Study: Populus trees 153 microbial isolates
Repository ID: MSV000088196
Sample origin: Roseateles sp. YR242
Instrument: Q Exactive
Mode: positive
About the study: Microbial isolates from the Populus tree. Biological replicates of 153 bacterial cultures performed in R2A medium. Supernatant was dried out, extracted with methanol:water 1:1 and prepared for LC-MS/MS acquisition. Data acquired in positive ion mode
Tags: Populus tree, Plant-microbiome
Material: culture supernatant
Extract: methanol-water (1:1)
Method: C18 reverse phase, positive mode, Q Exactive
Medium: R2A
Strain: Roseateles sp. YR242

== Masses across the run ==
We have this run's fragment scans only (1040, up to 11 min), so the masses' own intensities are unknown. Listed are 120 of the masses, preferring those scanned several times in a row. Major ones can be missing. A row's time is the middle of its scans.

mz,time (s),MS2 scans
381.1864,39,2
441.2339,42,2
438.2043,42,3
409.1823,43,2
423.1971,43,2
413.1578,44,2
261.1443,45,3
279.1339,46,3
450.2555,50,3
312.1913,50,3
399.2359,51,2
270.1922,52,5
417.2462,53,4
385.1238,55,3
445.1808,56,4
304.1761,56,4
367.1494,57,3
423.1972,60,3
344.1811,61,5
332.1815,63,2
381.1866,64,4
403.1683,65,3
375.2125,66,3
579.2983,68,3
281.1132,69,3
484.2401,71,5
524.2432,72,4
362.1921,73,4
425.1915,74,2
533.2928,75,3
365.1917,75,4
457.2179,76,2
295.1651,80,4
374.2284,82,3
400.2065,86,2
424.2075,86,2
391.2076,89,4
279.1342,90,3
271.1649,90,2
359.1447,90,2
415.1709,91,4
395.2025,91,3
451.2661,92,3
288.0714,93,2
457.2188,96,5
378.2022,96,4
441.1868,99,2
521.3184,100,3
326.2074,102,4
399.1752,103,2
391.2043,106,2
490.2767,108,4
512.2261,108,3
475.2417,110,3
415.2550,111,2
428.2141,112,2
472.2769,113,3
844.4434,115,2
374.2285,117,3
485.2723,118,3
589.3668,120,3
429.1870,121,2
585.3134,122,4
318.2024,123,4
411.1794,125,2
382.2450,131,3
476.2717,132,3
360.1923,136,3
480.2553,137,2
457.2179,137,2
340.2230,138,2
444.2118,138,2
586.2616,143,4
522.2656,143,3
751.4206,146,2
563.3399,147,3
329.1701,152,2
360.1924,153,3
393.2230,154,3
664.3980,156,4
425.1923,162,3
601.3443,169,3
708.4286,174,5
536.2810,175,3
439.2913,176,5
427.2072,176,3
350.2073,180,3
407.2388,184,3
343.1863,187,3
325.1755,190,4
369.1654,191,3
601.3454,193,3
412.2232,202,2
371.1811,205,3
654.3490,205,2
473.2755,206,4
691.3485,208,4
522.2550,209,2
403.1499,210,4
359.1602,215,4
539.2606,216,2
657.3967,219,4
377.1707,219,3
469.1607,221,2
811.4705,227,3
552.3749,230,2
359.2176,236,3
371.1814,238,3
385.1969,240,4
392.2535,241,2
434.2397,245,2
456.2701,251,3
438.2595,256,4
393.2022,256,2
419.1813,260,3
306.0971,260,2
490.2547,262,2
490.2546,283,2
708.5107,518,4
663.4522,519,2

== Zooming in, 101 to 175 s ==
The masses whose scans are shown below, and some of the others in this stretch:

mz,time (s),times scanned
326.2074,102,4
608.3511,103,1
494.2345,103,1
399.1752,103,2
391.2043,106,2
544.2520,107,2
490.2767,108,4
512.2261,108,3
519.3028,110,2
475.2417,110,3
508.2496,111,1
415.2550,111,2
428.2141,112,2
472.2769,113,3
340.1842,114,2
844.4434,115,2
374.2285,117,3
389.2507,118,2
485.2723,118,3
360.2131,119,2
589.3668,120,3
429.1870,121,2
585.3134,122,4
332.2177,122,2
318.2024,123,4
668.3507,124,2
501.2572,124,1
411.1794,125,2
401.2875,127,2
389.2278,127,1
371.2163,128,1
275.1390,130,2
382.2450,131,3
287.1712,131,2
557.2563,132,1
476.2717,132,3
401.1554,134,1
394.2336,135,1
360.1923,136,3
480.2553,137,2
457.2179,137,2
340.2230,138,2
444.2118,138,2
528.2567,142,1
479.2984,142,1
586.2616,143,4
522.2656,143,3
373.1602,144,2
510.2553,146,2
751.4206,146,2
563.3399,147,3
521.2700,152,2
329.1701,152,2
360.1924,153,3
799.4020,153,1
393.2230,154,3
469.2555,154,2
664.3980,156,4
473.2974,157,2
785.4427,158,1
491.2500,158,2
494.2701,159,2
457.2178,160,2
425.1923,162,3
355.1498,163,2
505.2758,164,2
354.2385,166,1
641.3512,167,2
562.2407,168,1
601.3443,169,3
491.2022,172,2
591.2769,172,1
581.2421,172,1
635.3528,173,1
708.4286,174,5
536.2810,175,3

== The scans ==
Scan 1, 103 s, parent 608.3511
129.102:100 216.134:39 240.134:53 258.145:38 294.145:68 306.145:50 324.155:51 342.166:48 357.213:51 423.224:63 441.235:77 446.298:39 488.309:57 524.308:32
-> Mass differences fit C6H10O5 to 446.298.

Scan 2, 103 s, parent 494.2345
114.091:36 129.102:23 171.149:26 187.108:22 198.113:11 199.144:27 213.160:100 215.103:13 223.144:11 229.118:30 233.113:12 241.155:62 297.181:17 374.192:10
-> Tentative formulas, best first: C20H36N3O11+, score 0.25. By mass alone: 171.149 C9H19N2O+, 114.091 C6H12NO+.

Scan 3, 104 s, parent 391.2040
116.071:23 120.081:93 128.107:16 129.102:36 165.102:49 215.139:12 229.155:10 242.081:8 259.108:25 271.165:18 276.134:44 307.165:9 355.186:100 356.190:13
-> By mass alone: 165.102 C9H13N2O+, 128.107 C7H14NO+, 116.071 C5H10NO2+.

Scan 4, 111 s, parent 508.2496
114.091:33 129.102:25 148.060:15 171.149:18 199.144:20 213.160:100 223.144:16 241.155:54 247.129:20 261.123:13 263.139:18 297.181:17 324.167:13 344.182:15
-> Tentative formulas, best first: C21H38N3O11+, score 0.13. By mass alone: 171.149 C9H19N2O+, 114.091 C6H12NO+.

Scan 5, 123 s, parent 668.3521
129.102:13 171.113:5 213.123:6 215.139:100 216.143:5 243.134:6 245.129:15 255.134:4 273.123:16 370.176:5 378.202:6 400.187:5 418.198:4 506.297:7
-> By mass alone: 171.113 C8H15N2O2+.

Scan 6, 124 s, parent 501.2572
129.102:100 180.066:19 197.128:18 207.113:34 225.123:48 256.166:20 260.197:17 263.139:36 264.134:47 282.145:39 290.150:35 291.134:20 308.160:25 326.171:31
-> Not annotated.

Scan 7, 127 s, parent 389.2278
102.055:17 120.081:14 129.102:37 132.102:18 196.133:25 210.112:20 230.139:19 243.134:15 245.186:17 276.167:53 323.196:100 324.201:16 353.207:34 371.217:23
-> Ion C18H33N2O7+, likely [M+H]+ of C18H32N2O7; structure open. (p = 0.87).
Assigned peaks:
  371.217: C18H31N2O6+ (H2O lost)
  353.207: C18H29N2O5+ (2 H2O lost)
  323.196: C17H27N2O4+
  245.186: C12H25N2O3+
  243.134: C11H19N2O4+
  230.139: C11H20NO4+
  210.112: C11H16NO3+
  196.133: C11H18NO2+
  132.102: C6H14NO2+
  102.055: C4H8NO2+
Structure candidates for C18H32N2O7 [M+H]+, most likely first:
  COC(C(=O)NC1CCC(O)CN=C1O)C(O)C(O)C(O)C=CC(C)(C)C 14%
  other 86%

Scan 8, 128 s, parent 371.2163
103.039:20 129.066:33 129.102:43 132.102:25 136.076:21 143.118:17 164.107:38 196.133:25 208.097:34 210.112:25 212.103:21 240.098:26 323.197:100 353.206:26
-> Elutes with scan 7, and the two masses fit one molecule, C18H32N2O7, as [M+H]+ there and [M+H-H2O]+ here. So this ion is probably C18H31N2O6+.
Assigned peaks:
  353.206: C18H29N2O5+ (H2O lost)
  323.197: C17H27N2O4+ (CH4O2 lost)
  210.112: C11H16NO3+
  208.097: C11H14NO3+
  196.133: C11H18NO2+
  164.107: C10H14NO+
  143.118: C7H15N2O+
  136.076: C8H10NO+
  132.102: C6H14NO2+
  129.066: C5H9N2O2+
  103.039: C4H7O3+

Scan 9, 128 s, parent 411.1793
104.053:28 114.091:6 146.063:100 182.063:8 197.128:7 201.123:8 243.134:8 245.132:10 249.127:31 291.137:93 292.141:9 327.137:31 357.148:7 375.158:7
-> Ion C16H31N2O8S+, likely [M+H]+ of C16H30N2O8S; structure open. (p = 0.74).
Assigned peaks:
  375.158: C16H27N2O6S+ (2 H2O lost)
  357.148: C16H25N2O5S+ (3 H2O lost)
  327.137: C15H23N2O4S+
  291.137: C12H23N2O4S+
  249.127: C10H21N2O3S+
  245.132: C11H21N2O2S+
  243.134: C11H19N2O4+
  201.123: C9H17N2O3+
  197.128: C10H17N2O2+
  182.063: C9H12NOS+
  146.063: C6H12NOS+
  114.091: C6H12NO+
  104.053: C4H10NS+

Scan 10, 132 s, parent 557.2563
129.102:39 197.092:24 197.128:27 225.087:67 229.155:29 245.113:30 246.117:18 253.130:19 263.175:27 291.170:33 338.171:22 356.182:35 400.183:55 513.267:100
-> Mass differences fit CO2 to 513.267.

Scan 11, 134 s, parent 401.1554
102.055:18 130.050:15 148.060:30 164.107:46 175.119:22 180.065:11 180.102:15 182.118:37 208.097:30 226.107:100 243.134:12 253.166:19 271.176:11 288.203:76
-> Ion C17H25N2O9+, likely [M+H]+ of C17H24N2O9; structure open. (p = 0.81).
Assigned peaks:
  243.134: C11H19N2O4+
  226.107: C11H16NO4+
  208.097: C11H14NO3+
  182.118: C10H16NO2+
  180.102: C10H14NO2+
  180.065: C9H10NO3+
  164.107: C10H14NO+
  148.060: C5H10NO4+
  130.050: C5H8NO3+
  102.055: C4H8NO2+

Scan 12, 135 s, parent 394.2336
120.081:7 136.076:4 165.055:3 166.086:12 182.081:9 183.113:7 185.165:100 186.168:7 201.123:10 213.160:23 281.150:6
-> Tentatively Val-Leu-Tyr, CC(C)CC(NC(=O)C(N)C(C)C)C(=O)NC(Cc1ccc(O)cc1)C(=O)O or a related isomer (C20H31N3O5, [M+H]+). (p = 0.52).
Assigned peaks:
  281.150: C14H21N2O4+
  213.160: C11H21N2O2+
  201.123: C9H17N2O3+
  185.165: C10H21N2O+
  183.113: C9H15N2O2+
  182.081: C9H12NO3+
  166.086: C9H12NO2+

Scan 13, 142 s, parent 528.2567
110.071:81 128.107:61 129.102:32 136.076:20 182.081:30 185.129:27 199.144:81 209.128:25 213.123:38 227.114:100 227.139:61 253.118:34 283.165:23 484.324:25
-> By mass alone: 136.076 C8H10NO+, 128.107 C7H14NO+, 110.071 C5H8N3+. Possible markers: 136.076 (tyrosine immonium), 110.071 (histidine immonium).

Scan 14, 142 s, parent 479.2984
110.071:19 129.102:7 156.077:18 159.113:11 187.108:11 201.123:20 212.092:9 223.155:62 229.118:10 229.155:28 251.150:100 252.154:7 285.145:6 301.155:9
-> Ion C23H39N6O5+, likely [M+H]+ of C23H38N6O5; structure open. (p = 0.89). Likely class: Polypeptides.
Assigned peaks:
  301.155: C17H21N2O3+
  285.145: C13H21N2O5+
  251.150: C12H19N4O2+
  229.155: C11H21N2O3+
  229.118: C10H17N2O4+
  223.155: C11H19N4O+
  212.092: C10H14NO4+
  201.123: C9H17N2O3+
  187.108: C8H15N2O3+
  159.113: C7H15N2O2+
  156.077: C6H10N3O2+
  110.071: C5H8N3+
Structure candidates for C23H38N6O5 [M+H]+, most likely first:
  CC(C)CC(NC(=O)C1CCCN1C(=O)C(CC(C)C)NC(=O)C(N)Cc1cnc[nH]1)C(=O)O (in silico) 11%
  other 89%

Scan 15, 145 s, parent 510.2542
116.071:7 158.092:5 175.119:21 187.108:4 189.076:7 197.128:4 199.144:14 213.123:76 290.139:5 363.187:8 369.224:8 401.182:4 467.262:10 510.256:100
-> Tentative formulas, best first: C21H37N5NaO8+, score 0.25. By mass alone: 158.092 C6H12N3O2+, 116.071 C5H10NO2+.

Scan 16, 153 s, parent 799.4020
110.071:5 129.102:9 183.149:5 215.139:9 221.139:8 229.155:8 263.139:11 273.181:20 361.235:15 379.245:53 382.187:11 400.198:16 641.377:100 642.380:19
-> By mass alone: 110.071 C5H8N3+.

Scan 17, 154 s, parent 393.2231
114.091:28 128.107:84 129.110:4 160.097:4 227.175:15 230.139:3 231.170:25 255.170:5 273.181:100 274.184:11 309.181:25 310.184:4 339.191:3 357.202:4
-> Tentative composition C17H33N2O8+. (p = 0.55).
Assigned peaks:
  357.202: C17H29N2O6+ (2 H2O lost)
  309.181: C16H25N2O4+
  273.181: C13H25N2O4+
  255.170: C13H23N2O3+
  231.170: C11H23N2O3+
  227.175: C12H23N2O2+
  160.097: C7H14NO3+
  128.107: C7H14NO+
  114.091: C6H12NO+

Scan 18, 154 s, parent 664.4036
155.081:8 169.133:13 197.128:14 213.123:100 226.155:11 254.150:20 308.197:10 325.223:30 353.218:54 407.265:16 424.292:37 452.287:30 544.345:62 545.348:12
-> Ion C32H54N7O8+, likely [M+H]+ of C32H53N7O8; structure open. (p = 0.97).
Assigned peaks:
  544.345: C24H46N7O7+
  452.287: C22H38N5O5+
  308.197: C16H26N3O3+
  254.150: C12H20N3O3+
  226.155: C11H20N3O2+
  213.123: C10H17N2O3+
  197.128: C10H17N2O2+
  169.133: C9H17N2O+
  155.081: C7H11N2O2+

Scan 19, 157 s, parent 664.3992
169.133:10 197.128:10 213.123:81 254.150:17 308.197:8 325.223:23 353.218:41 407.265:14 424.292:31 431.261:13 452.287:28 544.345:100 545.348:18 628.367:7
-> Ion C32H54N7O8+, likely [M+H]+ of C32H53N7O8; structure open. (p = 0.97). Likely class: Polypeptides.
Assigned peaks:
  544.345: C24H46N7O7+
  452.287: C22H38N5O5+
  431.261: C18H35N6O6+
  308.197: C16H26N3O3+
  254.150: C12H20N3O3+
  213.123: C10H17N2O3+
  197.128: C10H17N2O2+
  169.133: C9H17N2O+

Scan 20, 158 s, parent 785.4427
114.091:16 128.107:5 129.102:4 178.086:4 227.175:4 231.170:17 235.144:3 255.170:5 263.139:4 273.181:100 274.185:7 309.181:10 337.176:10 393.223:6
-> By mass alone: 128.107 C7H14NO+, 114.091 C6H12NO+.

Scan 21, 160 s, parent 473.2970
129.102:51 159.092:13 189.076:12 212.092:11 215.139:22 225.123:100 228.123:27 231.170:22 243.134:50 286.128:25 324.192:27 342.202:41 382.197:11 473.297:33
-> Ion C22H41N4O7+, likely [M+H]+ of C22H40N4O7; structure open. (p = 0.93).
Assigned peaks:
  473.297: precursor
  342.202: C16H28N3O5+
  324.192: C16H26N3O4+
  286.128: C13H20NO6+
  243.134: C11H19N2O4+
  231.170: C11H23N2O3+
  228.123: C11H18NO4+
  225.123: C11H17N2O3+
  215.139: C10H19N2O3+
  212.092: C10H14NO4+
  189.076: C8H13O5+
  159.092: C10H11N2+

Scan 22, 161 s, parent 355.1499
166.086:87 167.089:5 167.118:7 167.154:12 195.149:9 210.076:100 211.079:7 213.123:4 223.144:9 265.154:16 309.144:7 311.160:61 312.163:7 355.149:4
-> Ion C16H23N2O7+, likely [M+H]+ of C16H22N2O7; structure open. (p = 0.97).
Assigned peaks:
  355.149: precursor
  311.160: C15H23N2O5+ (CO2 lost)
  309.144: C15H21N2O5+ (CH2O2 lost)
  265.154: C14H21N2O3+ (C2H2O4 lost)
  223.144: C12H19N2O2+
  213.123: C10H17N2O3+
  210.076: C10H12NO4+
  195.149: C11H19N2O+
  167.154: C10H19N2+
  167.118: C9H15N2O+
  166.086: C9H12NO2+

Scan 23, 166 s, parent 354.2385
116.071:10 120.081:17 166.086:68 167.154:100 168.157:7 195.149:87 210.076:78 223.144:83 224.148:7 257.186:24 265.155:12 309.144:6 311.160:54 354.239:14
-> Ion C18H32N3O4+, likely [M+H]+ of C18H31N3O4; structure open. (p = 0.78). Likely class: Carboxylic acids and derivatives.
Assigned peaks:
  354.239: precursor
  265.155: C14H21N2O3+ (C4H11NO lost)
  257.186: C13H25N2O3+ (C5H7NO lost)
  223.144: C12H19N2O2+
  210.076: C10H12NO4+
  195.149: C11H19N2O+
  167.154: C10H19N2+
  166.086: C9H12NO2+
  116.071: C5H10NO2+

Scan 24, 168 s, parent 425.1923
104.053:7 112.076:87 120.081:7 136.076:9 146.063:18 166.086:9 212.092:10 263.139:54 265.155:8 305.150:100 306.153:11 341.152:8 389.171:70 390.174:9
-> Ion C20H29N2O8+, likely [M+H]+ of C20H28N2O8; structure open. (p = 0.98). Likely class: Carboxylic acids and derivatives.
Assigned peaks:
  389.171: C20H25N2O6+ (2 H2O lost)
  305.150: C16H21N2O4+
  265.155: C14H21N2O3+
  263.139: C14H19N2O3+
  212.092: C10H14NO4+
  166.086: C9H12NO2+
  136.076: C8H10NO+
  112.076: C6H10NO+

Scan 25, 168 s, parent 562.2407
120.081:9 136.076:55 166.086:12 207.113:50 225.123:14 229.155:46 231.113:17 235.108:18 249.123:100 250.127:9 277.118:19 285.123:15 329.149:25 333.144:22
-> By mass alone: 136.076 C8H10NO+. Possible markers: 136.076 (tyrosine immonium).

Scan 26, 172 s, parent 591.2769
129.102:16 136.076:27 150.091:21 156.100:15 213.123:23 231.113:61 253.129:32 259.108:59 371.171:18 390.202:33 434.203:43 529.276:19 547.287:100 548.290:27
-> Mass differences fit CO2 to 547.287. By mass alone: 150.091 C9H12NO+, 136.076 C8H10NO+. Possible markers: 136.076 (tyrosine immonium).

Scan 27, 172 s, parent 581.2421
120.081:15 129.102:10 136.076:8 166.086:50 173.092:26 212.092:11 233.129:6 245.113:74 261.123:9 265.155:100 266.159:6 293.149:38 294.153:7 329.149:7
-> By mass alone: 173.092 C7H13N2O3+, 136.076 C8H10NO+.

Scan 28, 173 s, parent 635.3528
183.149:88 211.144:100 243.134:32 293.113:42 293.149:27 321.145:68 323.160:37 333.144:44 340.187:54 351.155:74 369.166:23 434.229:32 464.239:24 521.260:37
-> Unassigned.

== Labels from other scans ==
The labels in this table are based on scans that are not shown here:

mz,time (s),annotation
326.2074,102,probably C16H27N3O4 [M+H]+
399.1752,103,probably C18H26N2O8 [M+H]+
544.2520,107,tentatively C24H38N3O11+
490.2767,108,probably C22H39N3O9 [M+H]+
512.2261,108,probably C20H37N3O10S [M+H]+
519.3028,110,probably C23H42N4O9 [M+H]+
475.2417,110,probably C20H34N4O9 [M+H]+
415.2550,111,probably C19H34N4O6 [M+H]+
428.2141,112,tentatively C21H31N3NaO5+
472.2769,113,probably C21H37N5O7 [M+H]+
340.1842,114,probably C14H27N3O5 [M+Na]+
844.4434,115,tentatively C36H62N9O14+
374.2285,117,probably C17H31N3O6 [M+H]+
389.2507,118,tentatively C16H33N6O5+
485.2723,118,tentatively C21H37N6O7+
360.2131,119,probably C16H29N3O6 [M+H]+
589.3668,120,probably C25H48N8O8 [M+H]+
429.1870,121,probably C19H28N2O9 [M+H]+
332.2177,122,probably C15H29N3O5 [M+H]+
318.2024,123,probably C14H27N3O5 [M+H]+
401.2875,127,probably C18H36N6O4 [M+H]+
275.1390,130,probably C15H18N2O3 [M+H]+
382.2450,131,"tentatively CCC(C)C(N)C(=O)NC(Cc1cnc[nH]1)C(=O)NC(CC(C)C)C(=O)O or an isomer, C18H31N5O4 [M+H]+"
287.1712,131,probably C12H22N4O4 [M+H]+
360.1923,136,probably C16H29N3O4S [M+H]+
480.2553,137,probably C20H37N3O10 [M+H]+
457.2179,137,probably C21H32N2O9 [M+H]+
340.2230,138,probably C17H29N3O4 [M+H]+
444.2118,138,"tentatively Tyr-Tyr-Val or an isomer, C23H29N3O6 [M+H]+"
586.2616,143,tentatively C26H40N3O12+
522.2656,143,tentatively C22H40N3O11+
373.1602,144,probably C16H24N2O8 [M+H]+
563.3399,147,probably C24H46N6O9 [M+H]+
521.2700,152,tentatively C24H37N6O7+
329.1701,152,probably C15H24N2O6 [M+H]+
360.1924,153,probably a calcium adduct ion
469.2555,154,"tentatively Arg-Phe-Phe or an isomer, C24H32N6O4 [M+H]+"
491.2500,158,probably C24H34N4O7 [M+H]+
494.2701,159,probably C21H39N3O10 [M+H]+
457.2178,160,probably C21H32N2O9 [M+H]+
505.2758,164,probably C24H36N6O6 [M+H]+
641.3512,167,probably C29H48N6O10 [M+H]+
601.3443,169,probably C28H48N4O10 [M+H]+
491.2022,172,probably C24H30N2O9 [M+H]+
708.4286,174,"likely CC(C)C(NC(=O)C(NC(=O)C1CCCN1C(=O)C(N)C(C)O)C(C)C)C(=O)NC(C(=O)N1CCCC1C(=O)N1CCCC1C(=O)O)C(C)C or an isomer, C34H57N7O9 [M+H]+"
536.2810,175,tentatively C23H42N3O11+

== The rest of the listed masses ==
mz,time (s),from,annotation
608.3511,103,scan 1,unassigned
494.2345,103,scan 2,unassigned
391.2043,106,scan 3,unassigned
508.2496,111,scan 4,unassigned
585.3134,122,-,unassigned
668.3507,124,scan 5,unassigned
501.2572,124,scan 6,unassigned
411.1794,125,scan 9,probably C16H30N2O8S [M+H]+
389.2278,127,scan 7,probably C18H32N2O7 [M+H]+
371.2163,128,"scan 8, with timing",probably [M+H-H2O]+ of the molecule that gives 389.2278 (C18H32N2O7)
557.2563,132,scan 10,unassigned
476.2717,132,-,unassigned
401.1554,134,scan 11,probably C17H24N2O9 [M+H]+
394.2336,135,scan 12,"tentatively Val-Leu-Tyr or an isomer, C20H31N3O5 [M+H]+"
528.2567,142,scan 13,unassigned
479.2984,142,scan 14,probably C23H38N6O5 [M+H]+
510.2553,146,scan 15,unassigned
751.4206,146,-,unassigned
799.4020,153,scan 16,unassigned
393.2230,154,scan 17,tentatively C17H33N2O8+
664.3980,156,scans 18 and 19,probably C32H53N7O8 [M+H]+
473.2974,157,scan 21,probably C22H40N4O7 [M+H]+
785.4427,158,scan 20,unassigned
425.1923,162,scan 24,probably C20H28N2O8 [M+H]+
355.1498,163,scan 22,probably C16H22N2O7 [M+H]+
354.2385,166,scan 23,probably C18H31N3O4 [M+H]+
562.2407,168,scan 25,unassigned
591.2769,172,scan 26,unassigned
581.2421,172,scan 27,unassigned
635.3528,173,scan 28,unassigned

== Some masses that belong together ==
- At 127 s, 2 masses probably come from one molecule, C18H32N2O7: 389.2278 [M+H]+ and 371.2163 [M+H-H2O]+.